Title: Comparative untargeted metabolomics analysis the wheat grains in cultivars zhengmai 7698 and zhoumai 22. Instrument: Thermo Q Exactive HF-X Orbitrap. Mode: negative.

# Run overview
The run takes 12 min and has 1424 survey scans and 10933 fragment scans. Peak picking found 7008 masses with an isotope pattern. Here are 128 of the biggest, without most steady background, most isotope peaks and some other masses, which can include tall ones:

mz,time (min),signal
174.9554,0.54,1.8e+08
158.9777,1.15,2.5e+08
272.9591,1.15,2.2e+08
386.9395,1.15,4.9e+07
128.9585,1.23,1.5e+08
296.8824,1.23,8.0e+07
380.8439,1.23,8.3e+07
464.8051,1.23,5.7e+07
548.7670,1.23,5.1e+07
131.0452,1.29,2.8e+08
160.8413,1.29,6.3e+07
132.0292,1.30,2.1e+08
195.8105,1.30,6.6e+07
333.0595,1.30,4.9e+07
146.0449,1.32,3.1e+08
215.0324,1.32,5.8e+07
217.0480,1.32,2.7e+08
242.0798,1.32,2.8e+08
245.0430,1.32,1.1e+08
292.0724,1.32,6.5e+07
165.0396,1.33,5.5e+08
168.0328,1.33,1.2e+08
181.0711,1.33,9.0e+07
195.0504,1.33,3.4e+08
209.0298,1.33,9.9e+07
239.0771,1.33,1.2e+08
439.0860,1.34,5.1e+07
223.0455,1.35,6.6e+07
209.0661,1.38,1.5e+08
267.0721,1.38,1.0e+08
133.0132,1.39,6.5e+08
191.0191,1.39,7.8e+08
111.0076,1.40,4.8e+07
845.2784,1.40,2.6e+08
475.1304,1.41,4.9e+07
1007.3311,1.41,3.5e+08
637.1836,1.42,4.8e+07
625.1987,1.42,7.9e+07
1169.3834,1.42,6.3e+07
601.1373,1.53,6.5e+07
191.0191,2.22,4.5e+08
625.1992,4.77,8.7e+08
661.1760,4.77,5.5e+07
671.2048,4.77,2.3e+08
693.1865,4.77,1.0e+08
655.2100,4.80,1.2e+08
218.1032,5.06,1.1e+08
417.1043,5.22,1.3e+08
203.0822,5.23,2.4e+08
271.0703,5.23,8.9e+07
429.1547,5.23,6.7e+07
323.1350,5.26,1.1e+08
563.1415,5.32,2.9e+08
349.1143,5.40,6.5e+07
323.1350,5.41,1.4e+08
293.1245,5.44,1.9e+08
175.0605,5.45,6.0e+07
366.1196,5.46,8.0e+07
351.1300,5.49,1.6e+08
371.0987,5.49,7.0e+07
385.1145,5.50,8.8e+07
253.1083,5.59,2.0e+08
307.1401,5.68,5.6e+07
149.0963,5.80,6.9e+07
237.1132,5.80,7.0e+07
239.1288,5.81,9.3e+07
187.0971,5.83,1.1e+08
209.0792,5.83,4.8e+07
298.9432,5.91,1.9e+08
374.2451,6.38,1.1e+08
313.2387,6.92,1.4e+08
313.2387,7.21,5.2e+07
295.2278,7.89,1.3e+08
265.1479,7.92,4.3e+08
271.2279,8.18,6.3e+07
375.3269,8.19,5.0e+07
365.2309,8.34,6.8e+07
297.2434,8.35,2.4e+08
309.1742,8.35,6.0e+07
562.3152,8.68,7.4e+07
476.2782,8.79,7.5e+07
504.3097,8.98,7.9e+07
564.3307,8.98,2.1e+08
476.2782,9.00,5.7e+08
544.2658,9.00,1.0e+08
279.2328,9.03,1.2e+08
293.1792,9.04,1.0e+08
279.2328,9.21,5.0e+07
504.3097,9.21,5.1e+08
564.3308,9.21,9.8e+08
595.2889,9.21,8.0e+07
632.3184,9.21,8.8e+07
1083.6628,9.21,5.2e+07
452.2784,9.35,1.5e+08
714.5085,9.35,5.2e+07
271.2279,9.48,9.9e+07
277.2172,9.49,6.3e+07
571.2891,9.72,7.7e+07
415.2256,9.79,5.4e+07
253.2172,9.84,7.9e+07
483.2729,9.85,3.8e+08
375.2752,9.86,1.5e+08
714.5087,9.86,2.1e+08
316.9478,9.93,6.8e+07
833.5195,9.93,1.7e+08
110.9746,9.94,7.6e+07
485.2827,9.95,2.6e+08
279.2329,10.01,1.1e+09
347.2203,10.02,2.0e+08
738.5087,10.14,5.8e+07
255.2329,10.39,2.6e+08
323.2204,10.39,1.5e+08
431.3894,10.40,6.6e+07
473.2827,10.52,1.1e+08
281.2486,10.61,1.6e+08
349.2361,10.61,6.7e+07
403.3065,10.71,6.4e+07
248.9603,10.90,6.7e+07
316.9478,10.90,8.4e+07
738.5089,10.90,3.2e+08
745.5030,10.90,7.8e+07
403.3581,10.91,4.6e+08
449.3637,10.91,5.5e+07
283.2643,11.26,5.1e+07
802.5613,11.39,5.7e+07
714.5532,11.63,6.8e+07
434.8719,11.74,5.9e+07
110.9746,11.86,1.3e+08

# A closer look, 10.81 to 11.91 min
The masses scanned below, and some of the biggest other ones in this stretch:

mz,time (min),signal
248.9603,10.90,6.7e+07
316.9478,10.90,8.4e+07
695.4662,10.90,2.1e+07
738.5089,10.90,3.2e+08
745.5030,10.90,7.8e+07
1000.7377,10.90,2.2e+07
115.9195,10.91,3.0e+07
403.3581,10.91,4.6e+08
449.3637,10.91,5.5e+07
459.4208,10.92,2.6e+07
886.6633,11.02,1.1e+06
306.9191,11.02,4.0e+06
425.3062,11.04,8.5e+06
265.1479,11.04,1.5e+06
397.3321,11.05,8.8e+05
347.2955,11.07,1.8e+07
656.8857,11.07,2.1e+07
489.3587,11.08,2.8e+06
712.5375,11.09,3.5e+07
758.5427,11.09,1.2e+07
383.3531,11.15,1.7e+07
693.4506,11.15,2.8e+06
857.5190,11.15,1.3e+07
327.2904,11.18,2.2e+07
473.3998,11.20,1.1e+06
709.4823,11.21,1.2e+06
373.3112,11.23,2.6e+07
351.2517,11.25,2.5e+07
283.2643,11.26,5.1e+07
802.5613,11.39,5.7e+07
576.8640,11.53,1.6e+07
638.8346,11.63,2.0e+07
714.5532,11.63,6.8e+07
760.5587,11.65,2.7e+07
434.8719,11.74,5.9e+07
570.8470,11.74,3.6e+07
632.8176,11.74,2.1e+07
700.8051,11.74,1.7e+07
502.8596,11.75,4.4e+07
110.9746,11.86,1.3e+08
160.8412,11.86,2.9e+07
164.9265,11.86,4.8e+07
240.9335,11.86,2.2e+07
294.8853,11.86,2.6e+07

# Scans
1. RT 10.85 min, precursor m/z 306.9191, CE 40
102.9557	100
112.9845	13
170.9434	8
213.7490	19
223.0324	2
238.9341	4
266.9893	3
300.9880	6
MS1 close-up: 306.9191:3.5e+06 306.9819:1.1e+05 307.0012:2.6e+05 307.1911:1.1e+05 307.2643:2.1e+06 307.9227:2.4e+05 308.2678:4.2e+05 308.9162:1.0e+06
Likely inorganic or metal-containing ion.

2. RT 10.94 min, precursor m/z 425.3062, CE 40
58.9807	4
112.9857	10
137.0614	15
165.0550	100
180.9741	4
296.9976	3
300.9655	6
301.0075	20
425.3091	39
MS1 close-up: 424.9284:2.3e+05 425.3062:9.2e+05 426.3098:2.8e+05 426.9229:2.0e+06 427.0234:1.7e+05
C28H41O3-; most likely C28H42O3 as [M-H]-. No structure assigned. Class: Prenol lipids. A better scan would help confirm this.
Ranked candidates for C28H42O3 [M-H]-:
CC(C)=CCCC(C)=CCCC(C)=CCCC1(C)CCc2c(C)c(C)c(O)c(O)c2O1 (8%)
CC(C)=CCCC(C)=CCCC(C)=CCCC1(C)CCc2c(CO)c(O)cc(C)c2O1 (6%)
CC(C)=CCCC(C)=CCCC(C)=CCCC1(C)CCc2cc(O)c(CO)c(C)c2O1 (5%)
CC(C)=CCCC(C)=CCCC(C)=CCCC1(C)CC(O)c2cc(O)c(C)c(C)c2O1 (4%)
other (77%)
Peak assignments:
165.0550 C9H9O3-

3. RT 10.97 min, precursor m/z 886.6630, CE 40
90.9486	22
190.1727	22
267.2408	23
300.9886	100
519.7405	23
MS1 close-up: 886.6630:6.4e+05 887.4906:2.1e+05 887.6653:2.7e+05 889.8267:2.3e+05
Best ion formula, uncertain: C49H92NO12-. This ion alone may not settle the call.

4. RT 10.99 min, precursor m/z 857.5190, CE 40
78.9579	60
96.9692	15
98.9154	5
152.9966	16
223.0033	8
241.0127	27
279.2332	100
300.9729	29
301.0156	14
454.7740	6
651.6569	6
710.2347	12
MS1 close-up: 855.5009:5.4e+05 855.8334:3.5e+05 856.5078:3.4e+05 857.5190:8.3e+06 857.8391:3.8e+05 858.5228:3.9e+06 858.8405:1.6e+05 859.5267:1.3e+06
Ion formula C45H78O13P-; adduct and structure open. Class: Glycerophospholipids.
Peak assignments:
78.9579 O3P-
96.9692 H2O4P-
300.9729 C10H6O9P-

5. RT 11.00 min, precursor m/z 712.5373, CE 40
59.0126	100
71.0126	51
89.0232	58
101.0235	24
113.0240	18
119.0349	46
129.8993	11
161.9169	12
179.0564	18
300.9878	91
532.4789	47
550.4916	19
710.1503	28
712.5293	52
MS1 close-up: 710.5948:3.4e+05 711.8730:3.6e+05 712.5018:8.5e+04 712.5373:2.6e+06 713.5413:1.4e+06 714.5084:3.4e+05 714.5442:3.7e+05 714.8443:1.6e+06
C40H74NO9-; most likely C40H75NO9 as [M-H]-. No structure assigned. Class: Sphingolipids. A better scan would help confirm this.
Peak assignments:
59.0126 C2H3O2-
71.0126 C3H3O2-
89.0232 C3H5O3-
101.0235 C4H5O3-
113.0240 C5H5O3-
119.0349 C4H7O4-
712.5293 C40H74NO9- precursor

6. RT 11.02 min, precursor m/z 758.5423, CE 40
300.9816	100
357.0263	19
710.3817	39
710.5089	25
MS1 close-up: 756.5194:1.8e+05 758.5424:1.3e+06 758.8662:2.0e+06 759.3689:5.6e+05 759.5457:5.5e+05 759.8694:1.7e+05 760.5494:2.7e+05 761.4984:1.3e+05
Elutes with scan 5, and together they fit one molecule, C40H75NO9, as [M-H]- there and [M+HCOO]- here. So this ion is probably C41H76NO11-.

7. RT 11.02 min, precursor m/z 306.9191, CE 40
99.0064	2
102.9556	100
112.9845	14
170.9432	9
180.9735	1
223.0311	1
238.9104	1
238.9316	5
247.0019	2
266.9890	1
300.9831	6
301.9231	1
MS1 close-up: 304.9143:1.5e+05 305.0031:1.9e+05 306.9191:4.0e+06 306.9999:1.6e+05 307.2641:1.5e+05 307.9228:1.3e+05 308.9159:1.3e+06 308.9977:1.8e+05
Likely inorganic or metal-containing ion.

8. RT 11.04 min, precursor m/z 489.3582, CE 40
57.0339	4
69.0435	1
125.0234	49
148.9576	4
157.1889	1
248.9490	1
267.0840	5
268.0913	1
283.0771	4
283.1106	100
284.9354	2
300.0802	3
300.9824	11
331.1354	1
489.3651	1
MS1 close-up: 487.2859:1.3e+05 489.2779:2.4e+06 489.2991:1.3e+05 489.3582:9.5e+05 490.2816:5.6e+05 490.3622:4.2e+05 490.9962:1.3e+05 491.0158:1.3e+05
Best ion formula, uncertain: C30H49O5-. Some main peaks are unassigned, so the spectrum may be mixed. The spectrum may be mixed.

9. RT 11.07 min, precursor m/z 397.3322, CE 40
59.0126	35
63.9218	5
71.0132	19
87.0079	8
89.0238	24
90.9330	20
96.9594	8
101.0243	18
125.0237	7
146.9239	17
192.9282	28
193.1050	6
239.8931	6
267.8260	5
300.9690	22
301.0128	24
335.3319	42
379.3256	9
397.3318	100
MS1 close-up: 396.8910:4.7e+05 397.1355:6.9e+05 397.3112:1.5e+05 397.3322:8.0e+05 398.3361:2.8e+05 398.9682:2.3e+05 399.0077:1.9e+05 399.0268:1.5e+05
C24H45O4-; most likely C24H46O4 as [M-H]-. No structure assigned. The spectrum may be mixed.

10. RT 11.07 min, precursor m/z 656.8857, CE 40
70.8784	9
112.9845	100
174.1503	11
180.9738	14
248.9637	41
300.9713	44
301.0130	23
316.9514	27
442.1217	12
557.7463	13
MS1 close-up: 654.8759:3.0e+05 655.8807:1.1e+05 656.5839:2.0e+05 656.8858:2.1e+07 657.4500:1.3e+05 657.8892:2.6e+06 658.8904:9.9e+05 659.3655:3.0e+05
Likely inorganic or metal-containing ion.

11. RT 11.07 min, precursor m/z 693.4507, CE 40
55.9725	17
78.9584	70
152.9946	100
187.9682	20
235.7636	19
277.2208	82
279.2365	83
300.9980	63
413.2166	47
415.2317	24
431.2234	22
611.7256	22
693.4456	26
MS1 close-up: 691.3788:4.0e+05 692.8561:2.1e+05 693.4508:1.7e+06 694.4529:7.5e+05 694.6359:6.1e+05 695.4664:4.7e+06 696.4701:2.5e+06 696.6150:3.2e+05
Tentatively the lipid PA 36:5 (C39H67O8P, [M-H]-).

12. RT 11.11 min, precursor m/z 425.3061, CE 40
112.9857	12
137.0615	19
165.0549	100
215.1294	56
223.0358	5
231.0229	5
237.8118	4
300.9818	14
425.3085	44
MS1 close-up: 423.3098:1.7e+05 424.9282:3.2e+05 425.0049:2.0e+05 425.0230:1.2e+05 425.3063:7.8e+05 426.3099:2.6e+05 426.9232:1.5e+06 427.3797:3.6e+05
Ion formula C28H41O3-; adduct and structure open. A better scan would help confirm this.

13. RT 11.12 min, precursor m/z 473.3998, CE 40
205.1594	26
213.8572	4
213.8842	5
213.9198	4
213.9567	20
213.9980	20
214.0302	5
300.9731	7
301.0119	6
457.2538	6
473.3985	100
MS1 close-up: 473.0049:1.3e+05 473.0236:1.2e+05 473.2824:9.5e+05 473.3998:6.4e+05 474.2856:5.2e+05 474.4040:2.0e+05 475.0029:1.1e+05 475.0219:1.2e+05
Ion formula C31H53O3-; adduct and structure open. The spectrum may be mixed.

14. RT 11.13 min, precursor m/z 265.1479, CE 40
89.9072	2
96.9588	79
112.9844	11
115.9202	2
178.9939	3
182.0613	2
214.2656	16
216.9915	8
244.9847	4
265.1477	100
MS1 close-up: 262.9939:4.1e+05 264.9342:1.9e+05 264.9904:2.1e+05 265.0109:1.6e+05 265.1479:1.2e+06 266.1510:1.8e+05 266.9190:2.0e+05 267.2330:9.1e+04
[M-H]- of C12H26O4S; probably Dodecyl sulfate, CCCCCCCCCCCCOS(=O)(=O)O or a near isomer. Class: Organic sulfuric acids and derivatives.
Peak assignments:
96.9588 HO4S-
265.1477 C12H25O4S- precursor

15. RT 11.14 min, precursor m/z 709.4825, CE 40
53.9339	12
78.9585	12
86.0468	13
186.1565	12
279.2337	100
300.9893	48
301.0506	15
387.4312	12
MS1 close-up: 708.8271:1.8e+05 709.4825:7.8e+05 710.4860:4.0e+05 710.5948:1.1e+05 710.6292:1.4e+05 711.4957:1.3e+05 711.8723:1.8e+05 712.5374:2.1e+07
Best ion formula, uncertain: C40H70O8P-. A better scan would help confirm this.

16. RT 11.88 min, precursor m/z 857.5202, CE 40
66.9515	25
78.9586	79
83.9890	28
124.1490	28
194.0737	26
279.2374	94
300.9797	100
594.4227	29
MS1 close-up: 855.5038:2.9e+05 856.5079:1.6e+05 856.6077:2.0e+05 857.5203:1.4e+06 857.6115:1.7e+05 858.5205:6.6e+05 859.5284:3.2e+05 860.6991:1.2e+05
Best ion formula, uncertain: C45H78O13P-. Some main peaks are unassigned, so the spectrum may be mixed.

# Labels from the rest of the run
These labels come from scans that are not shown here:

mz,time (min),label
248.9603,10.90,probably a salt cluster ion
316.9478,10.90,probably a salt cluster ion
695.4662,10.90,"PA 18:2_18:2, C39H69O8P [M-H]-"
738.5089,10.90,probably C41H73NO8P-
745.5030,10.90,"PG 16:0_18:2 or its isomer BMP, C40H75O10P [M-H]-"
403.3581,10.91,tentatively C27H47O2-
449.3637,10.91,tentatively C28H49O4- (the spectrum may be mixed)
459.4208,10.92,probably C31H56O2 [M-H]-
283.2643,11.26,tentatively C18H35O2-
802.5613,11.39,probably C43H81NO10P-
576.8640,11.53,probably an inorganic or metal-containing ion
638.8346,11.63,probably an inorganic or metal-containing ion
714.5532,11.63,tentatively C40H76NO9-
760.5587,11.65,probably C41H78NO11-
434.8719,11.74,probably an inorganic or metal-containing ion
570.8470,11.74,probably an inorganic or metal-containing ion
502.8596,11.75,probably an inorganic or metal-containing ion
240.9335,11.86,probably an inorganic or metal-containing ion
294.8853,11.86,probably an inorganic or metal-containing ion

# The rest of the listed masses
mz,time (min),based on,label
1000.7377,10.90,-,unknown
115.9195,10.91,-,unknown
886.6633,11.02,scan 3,tentatively C49H92NO12-
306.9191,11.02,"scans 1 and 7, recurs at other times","probably an inorganic or metal-containing ion (perhaps background, or a peak's tail)"
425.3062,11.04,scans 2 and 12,probably C28H42O3 [M-H]-
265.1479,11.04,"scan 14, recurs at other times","likely Dodecyl sulfate or an isomer, C12H26O4S [M-H]-, usually a lab contaminant (perhaps background, or a peak's tail)"
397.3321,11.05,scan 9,probably C24H46O4 [M-H]- (the spectrum may be mixed)
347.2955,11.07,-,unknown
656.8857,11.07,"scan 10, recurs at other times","probably an inorganic or metal-containing ion (perhaps background, or a peak's tail)"
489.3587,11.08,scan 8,tentatively C30H49O5- (the spectrum may be mixed)
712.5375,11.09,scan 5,probably C40H75NO9 [M-H]-
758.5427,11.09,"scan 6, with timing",probably [M+HCOO]- of the molecule that gives 712.5375 (C40H75NO9)
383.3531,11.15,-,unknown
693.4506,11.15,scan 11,"tentatively PA 36:5, C39H67O8P [M-H]-"
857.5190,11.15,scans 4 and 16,C45H78O13P-
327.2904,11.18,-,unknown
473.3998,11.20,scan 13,probably C31H53O3- (the spectrum may be mixed)
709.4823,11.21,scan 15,tentatively C40H70O8P-
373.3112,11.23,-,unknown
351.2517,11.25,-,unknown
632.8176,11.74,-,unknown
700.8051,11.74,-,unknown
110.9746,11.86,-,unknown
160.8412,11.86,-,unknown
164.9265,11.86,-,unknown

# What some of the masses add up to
- At 11.09 min, 2 masses probably come from one molecule, C40H75NO9: 712.5375 [M-H]- and 758.5427 [M+HCOO]-.